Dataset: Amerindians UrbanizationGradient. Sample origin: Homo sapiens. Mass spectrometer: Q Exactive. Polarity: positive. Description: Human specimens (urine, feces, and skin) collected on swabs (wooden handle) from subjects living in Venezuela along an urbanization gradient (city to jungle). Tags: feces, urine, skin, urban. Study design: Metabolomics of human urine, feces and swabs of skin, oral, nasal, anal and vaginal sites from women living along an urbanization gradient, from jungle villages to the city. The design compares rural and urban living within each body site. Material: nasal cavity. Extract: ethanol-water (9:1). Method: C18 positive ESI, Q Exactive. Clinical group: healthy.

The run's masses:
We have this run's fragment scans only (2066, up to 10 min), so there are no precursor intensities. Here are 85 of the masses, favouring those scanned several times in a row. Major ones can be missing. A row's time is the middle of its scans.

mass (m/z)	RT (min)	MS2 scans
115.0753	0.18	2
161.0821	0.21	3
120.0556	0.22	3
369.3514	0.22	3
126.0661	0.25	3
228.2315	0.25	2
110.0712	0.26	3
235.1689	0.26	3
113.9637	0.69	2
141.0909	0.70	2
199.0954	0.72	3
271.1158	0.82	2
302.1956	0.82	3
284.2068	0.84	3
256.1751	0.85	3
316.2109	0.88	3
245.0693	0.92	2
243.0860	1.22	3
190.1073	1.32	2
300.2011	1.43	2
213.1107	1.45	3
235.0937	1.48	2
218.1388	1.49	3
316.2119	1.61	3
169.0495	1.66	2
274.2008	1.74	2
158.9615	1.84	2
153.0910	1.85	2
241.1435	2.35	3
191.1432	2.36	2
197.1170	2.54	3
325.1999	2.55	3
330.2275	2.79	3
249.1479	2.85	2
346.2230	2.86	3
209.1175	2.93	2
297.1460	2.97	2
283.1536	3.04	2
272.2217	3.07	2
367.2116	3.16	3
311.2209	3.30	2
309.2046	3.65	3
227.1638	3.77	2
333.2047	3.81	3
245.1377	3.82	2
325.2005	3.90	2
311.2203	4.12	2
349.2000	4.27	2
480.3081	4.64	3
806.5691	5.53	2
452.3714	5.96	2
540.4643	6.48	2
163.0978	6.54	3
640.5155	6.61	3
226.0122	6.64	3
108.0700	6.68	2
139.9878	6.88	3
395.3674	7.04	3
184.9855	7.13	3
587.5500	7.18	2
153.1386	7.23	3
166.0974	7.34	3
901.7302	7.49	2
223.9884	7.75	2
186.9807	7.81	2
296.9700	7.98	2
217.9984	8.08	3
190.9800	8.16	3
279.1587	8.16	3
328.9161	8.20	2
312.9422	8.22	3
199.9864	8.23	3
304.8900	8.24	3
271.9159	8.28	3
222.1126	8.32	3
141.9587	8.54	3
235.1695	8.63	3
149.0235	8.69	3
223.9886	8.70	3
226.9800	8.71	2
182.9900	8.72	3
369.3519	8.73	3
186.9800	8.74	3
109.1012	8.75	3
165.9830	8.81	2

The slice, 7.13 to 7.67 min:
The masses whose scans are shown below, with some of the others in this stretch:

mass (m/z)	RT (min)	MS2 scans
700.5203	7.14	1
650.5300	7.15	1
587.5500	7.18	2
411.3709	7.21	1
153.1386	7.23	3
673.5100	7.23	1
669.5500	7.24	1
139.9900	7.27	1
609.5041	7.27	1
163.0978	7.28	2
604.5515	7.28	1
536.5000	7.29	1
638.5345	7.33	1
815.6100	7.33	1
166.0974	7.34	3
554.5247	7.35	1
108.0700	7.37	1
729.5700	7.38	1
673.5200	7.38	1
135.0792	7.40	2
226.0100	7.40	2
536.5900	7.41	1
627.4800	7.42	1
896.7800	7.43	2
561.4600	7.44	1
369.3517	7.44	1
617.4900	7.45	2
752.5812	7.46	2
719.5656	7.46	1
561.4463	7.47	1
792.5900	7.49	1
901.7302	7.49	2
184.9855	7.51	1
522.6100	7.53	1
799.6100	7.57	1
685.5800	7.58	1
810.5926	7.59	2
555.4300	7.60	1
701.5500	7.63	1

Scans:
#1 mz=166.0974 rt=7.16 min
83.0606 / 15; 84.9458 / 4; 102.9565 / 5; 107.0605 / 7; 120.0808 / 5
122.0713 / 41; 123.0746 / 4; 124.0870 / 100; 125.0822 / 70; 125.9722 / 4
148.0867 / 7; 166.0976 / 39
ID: C8H12N3O+; most likely C8H11N3O as [M+H]+. No structure assigned.
Possible structures for C8H11N3O [M+H]+ (probability):
  N-[(2-methylpyrimidin-4-yl)methyl]acetamide, CC(=O)NCc1ccnc(C)n1 (0.05)
  CC(=O)Cc1cnc(C)nc1N (in silico) (0.05)
  Cc1ncc(CCC=O)c(N)n1 (in silico) (0.03)
  other (0.87)
Fragment ions:
  166.0976 C8H12N3O+ (precursor)
  148.0867 C8H10N3+ (loss of H2O)
  124.0870 C6H10N3+ (loss of C2H2O)
  122.0713 C6H8N3+ (loss of C2H4O)
  107.0605 C6H7N2+ (loss of C2H5NO)
  83.0606 C4H7N2+ (loss of C4H5NO)

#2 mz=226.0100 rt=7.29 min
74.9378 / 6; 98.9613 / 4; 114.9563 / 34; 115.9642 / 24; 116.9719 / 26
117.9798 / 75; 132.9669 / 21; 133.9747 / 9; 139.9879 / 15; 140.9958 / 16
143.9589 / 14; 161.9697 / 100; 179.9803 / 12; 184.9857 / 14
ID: Likely inorganic or metal-containing ion.

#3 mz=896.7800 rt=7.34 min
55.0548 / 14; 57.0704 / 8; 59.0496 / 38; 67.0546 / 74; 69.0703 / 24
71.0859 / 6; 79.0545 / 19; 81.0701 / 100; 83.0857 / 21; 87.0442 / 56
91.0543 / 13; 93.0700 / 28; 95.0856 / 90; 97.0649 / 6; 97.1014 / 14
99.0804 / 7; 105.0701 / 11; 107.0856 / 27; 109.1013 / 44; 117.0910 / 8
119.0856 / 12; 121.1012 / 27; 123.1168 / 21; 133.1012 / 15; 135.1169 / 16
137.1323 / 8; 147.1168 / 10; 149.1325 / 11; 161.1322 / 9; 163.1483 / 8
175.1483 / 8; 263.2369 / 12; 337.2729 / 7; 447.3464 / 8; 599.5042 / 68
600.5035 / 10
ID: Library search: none. No confident formula. Small ions: 163.1483 C12H19+, 161.1322 C12H17+, 149.1325 C11H17+, 147.1168 C11H15+, 137.1323 C10H17+, 135.1169 C10H15+, 123.1168 C9H15+, 119.0856 C9H11+, 109.1013 C8H13+, 107.0856 C8H11+, 105.0701 C8H9+, 97.1014 C7H13+, 95.0856 C7H11+, 93.0700 C7H9+, 91.0543 C7H7+, 87.0442 C4H7O2+, 83.0857 C6H11+, 81.0701 C6H9+, 79.0545 C6H7+, 71.0859 C5H11+, 69.0703 C5H9+, 67.0546 C5H7+, 59.0496 C3H7O+, 57.0704 C4H9+, 55.0548 C4H7+.

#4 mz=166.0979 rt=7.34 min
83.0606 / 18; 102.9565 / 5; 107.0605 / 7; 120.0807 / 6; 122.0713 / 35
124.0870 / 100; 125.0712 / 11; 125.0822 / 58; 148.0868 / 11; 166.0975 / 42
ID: C8H12N3O+; most likely C8H11N3O as [M+H]+. No structure assigned.
Possible structures for C8H11N3O [M+H]+ (probability):
  N-(2,5-dimethylpyrimidin-4-yl)acetamide, CC(=O)Nc1nc(C)ncc1C (in silico) (0.09)
  CC(=O)Nc1cnc(C)nc1C (in silico) (0.04)
  CC(=O)Nc1nc(C)cnc1C (in silico) (0.04)
  other (0.83)
Fragment ions:
  166.0975 C8H12N3O+ (precursor)
  148.0868 C8H10N3+ (loss of H2O)
  125.0712 C6H9N2O+ (loss of C2H3N)
  124.0870 C6H10N3+ (loss of C2H2O)
  122.0713 C6H8N3+ (loss of C2H4O)
  107.0605 C6H7N2+ (loss of C2H5NO)
  83.0606 C4H7N2+ (loss of C4H5NO)

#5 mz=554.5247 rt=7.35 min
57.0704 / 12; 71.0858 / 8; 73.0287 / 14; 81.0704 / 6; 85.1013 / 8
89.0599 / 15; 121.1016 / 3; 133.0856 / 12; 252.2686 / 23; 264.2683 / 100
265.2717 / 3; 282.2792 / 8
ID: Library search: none. No confident formula. Small ions: 89.0599 C4H9O2+, 85.1013 C6H13+, 81.0704 C6H9+, 73.0287 C3H5O2+, 71.0858 C5H11+, 57.0704 C4H9+.

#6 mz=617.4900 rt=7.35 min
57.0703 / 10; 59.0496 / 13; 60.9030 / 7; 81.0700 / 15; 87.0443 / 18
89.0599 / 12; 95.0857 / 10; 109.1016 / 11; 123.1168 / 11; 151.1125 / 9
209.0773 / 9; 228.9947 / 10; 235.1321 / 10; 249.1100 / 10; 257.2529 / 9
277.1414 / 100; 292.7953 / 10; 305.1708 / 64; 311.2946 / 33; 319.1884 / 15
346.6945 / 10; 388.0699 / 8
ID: Ion formula probably C37H70KO4+. This ion alone may not settle the call.

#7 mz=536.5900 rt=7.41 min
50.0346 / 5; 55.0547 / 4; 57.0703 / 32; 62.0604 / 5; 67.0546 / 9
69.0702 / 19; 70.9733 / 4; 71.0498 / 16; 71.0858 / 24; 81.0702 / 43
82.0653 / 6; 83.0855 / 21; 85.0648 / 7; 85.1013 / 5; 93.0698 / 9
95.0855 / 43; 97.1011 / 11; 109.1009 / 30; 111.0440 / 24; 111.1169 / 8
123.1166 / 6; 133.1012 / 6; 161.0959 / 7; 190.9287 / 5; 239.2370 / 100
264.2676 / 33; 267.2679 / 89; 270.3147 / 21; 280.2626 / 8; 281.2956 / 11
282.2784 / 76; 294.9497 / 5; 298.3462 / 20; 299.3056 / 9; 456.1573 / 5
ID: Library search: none. No confident formula. Small ions: 123.1166 C9H15+, 111.1169 C8H15+, 109.1009 C8H13+, 97.1011 C7H13+, 95.0855 C7H11+, 93.0698 C7H9+, 85.1013 C6H13+, 83.0855 C6H11+, 82.0653 C5H8N+, 81.0702 C6H9+, 71.0858 C5H11+, 71.0498 C4H7O+, 69.0702 C5H9+, 67.0546 C5H7+, 62.0604 C2H8NO+, 57.0703 C4H9+.

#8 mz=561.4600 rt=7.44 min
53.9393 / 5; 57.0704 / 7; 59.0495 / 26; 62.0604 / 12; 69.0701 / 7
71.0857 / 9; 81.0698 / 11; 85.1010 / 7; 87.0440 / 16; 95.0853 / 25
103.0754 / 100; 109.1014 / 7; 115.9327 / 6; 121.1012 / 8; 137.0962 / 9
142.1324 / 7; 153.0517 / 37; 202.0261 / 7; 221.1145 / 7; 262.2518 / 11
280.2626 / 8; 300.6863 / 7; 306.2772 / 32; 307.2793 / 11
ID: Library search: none. No confident formula. Small ions: 109.1014 C8H13+, 95.0853 C7H11+, 87.0440 C4H7O2+, 85.1010 C6H13+, 81.0698 C6H9+, 71.0857 C5H11+, 69.0701 C5H9+, 62.0604 C2H8NO+, 59.0495 C3H7O+, 57.0704 C4H9+.

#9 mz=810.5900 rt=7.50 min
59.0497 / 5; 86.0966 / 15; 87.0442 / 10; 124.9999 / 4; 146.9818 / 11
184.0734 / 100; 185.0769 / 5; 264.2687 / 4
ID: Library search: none. No confident formula. Small ions: 87.0442 C4H7O2+, 86.0966 C5H12N+.

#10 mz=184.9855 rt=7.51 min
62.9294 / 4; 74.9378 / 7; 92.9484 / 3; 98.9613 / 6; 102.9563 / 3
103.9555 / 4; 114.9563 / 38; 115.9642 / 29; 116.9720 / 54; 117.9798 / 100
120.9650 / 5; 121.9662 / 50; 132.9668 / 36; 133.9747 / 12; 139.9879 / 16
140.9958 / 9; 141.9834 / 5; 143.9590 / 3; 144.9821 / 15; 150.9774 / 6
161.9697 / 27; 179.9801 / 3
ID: Likely inorganic or metal-containing ion.

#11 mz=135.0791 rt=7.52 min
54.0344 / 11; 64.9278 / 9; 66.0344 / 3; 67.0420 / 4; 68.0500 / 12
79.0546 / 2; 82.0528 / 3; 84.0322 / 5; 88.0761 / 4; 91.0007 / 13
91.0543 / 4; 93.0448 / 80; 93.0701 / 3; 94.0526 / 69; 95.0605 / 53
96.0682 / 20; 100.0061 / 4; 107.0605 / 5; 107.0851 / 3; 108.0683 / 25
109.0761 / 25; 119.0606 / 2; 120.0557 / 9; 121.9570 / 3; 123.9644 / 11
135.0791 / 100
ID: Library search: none. No confident formula. Precursor loses HCN to 108.0683. Small ions: 107.0605 C6H7N2+, 95.0605 C5H7N2+, 93.0448 C5H5N2+, 91.0543 C7H7+, 68.0500 C4H6N+.

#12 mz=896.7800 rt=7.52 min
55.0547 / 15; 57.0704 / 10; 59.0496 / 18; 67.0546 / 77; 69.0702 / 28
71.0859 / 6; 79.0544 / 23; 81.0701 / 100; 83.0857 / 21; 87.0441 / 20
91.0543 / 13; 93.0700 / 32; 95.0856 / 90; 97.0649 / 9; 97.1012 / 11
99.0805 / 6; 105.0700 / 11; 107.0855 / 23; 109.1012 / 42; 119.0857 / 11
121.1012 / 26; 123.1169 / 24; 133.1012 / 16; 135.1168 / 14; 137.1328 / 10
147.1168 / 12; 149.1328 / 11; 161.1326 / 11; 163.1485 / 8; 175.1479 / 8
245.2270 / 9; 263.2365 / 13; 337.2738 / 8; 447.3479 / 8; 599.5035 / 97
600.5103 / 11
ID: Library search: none. No confident formula. Small ions: 163.1485 C12H19+, 161.1326 C12H17+, 149.1328 C11H17+, 147.1168 C11H15+, 137.1328 C10H17+, 135.1168 C10H15+, 123.1169 C9H15+, 119.0857 C9H11+, 109.1012 C8H13+, 107.0855 C8H11+, 105.0700 C8H9+, 97.1012 C7H13+, 95.0856 C7H11+, 93.0700 C7H9+, 91.0543 C7H7+, 87.0441 C4H7O2+, 83.0857 C6H11+, 81.0701 C6H9+, 79.0544 C6H7+, 71.0859 C5H11+, 69.0702 C5H9+, 67.0546 C5H7+, 59.0496 C3H7O+, 57.0704 C4H9+, 55.0547 C4H7+.

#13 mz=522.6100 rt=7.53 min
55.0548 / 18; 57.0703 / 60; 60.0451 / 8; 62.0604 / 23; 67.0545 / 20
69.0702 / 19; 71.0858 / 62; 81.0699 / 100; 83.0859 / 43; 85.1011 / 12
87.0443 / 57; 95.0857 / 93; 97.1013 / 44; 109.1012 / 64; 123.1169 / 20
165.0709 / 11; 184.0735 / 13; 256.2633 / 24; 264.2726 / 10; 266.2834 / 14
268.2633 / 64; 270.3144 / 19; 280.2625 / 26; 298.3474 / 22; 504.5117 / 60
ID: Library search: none. No confident formula. Small ions: 123.1169 C9H15+, 109.1012 C8H13+, 97.1013 C7H13+, 95.0857 C7H11+, 87.0443 C4H7O2+, 85.1011 C6H13+, 83.0859 C6H11+, 81.0699 C6H9+, 71.0858 C5H11+, 69.0702 C5H9+, 67.0545 C5H7+, 62.0604 C2H8NO+, 60.0451 C2H6NO+, 57.0703 C4H9+, 55.0548 C4H7+.

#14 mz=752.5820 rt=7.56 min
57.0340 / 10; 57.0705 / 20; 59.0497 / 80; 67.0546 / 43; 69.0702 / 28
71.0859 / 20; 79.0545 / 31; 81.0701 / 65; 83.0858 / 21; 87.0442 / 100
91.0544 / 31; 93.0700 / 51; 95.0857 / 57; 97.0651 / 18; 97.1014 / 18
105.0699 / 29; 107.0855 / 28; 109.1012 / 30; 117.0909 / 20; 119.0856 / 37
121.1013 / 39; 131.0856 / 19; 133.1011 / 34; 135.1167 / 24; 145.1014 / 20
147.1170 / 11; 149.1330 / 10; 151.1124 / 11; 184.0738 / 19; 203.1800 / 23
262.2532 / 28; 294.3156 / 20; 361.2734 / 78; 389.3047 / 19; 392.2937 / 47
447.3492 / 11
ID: Ion formula probably C47H78NO6+. A better scan would help confirm this.
Fragment ions:
  447.3492 C28H47O4+
  392.2937 C27H38NO+
  389.3047 C25H41O3+
  361.2734 C23H37O3+
  294.3156 C20H40N+
  262.2532 C18H32N+
  203.1800 C15H23+
  151.1124 C10H15O+
  149.1330 C11H17+
  147.1170 C11H15+
  145.1014 C11H13+
  135.1167 C10H15+
  131.0856 C10H11+
  119.0856 C9H11+
  117.0909 C6H13O2+
  109.1012 C8H13+
  107.0855 C8H11+
  105.0699 C8H9+
  97.1014 C7H13+
  97.0651 C6H9O+
  95.0857 C7H11+
  93.0700 C7H9+
  91.0544 C7H7+
  87.0442 C4H7O2+
  83.0858 C6H11+
  81.0701 C6H9+
  79.0545 C6H7+
  71.0859 C5H11+
  69.0702 C5H9+
  67.0546 C5H7+
  59.0497 C3H7O+
  57.0705 C4H9+
  57.0340 C3H5O+

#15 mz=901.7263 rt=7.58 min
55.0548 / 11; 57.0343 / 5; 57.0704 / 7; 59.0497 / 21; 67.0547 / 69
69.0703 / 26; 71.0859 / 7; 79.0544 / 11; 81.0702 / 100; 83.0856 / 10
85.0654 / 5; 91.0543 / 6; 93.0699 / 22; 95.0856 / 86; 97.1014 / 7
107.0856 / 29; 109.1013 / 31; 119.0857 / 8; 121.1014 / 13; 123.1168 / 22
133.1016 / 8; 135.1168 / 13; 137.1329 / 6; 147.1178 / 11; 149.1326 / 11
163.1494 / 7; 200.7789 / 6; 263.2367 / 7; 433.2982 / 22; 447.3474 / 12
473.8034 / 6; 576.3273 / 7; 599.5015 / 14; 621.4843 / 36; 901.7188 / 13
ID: Ion formula probably C57H98NaO6+.
Fragment ions:
  901.7188 C57H98NaO6+ (precursor)
  433.2982 C26H41O5+
  163.1494 C12H19+
  149.1326 C11H17+
  147.1178 C11H15+
  137.1329 C10H17+
  135.1168 C10H15+
  123.1168 C9H15+
  119.0857 C9H11+
  109.1013 C8H13+
  107.0856 C8H11+
  97.1014 C7H13+
  95.0856 C7H11+
  93.0699 C7H9+
  91.0543 C7H7+
  85.0654 C5H9O+
  83.0856 C6H11+
  81.0702 C6H9+
  79.0544 C6H7+
  71.0859 C5H11+
  69.0703 C5H9+
  67.0547 C5H7+
  59.0497 C3H7O+
  57.0704 C4H9+
  57.0343 C3H5O+
  55.0548 C4H7+

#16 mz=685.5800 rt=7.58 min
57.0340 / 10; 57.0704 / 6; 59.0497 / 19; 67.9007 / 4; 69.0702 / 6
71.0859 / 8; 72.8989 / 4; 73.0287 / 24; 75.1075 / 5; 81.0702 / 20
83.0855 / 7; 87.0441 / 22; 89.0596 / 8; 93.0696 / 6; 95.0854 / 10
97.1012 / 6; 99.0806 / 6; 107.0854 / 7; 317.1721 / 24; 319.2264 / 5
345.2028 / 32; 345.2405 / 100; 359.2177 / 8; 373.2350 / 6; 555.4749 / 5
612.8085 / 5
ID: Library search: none. No confident formula. Small ions: 107.0854 C8H11+, 97.1012 C7H13+, 95.0854 C7H11+, 93.0696 C7H9+, 89.0596 C4H9O2+, 87.0441 C4H7O2+, 83.0855 C6H11+, 81.0702 C6H9+, 73.0287 C3H5O2+, 71.0859 C5H11+, 69.0702 C5H9+, 59.0497 C3H7O+, 57.0704 C4H9+, 57.0340 C3H5O+.

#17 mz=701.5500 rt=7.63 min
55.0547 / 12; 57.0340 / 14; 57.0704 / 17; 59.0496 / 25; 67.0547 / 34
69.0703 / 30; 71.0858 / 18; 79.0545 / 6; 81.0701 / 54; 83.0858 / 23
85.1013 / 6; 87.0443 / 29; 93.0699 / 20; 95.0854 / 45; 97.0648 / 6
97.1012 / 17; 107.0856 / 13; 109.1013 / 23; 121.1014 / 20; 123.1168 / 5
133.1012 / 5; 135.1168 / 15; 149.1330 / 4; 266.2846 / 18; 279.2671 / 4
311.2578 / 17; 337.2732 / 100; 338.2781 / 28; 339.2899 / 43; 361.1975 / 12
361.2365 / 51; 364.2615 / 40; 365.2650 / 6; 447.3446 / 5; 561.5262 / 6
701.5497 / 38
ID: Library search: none. Candidate ion formulas, none certain: C47H73O4+, score 0.27. Small ions: 135.1168 C10H15+, 123.1168 C9H15+, 109.1013 C8H13+, 107.0856 C8H11+, 97.1012 C7H13+, 95.0854 C7H11+, 93.0699 C7H9+, 87.0443 C4H7O2+, 85.1013 C6H13+, 83.0858 C6H11+, 81.0701 C6H9+, 79.0545 C6H7+, 71.0858 C5H11+, 69.0703 C5H9+, 67.0547 C5H7+, 59.0496 C3H7O+, 57.0704 C4H9+, 57.0340 C3H5O+, 55.0547 C4H7+.

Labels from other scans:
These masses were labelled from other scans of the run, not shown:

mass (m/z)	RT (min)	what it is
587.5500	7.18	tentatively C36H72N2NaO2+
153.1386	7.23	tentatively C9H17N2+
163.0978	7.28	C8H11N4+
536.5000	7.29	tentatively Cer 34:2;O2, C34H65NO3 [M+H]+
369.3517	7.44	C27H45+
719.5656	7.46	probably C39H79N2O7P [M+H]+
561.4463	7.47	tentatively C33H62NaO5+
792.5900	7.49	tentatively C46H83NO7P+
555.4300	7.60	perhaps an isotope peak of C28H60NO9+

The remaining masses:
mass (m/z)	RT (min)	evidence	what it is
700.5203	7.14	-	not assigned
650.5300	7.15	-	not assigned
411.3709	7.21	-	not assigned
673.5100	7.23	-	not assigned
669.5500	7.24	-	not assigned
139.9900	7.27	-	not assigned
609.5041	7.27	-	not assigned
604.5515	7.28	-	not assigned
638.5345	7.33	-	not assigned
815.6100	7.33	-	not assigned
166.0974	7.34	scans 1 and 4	probably C8H11N3O [M+H]+
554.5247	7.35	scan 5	not assigned
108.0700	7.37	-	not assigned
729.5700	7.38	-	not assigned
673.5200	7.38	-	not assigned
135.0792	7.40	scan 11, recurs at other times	not assigned (perhaps background, or a peak's tail)
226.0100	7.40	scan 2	probably an inorganic or metal-containing ion
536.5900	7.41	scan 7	not assigned
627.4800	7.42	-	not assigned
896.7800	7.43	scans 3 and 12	not assigned
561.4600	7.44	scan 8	not assigned
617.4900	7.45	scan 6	tentatively C37H70KO4+
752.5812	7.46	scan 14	tentatively C47H78NO6+
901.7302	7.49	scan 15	tentatively C57H98NaO6+
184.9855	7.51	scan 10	probably an inorganic or metal-containing ion
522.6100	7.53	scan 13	not assigned
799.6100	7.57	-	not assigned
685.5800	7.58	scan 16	not assigned
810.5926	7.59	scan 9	not assigned
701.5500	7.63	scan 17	not assigned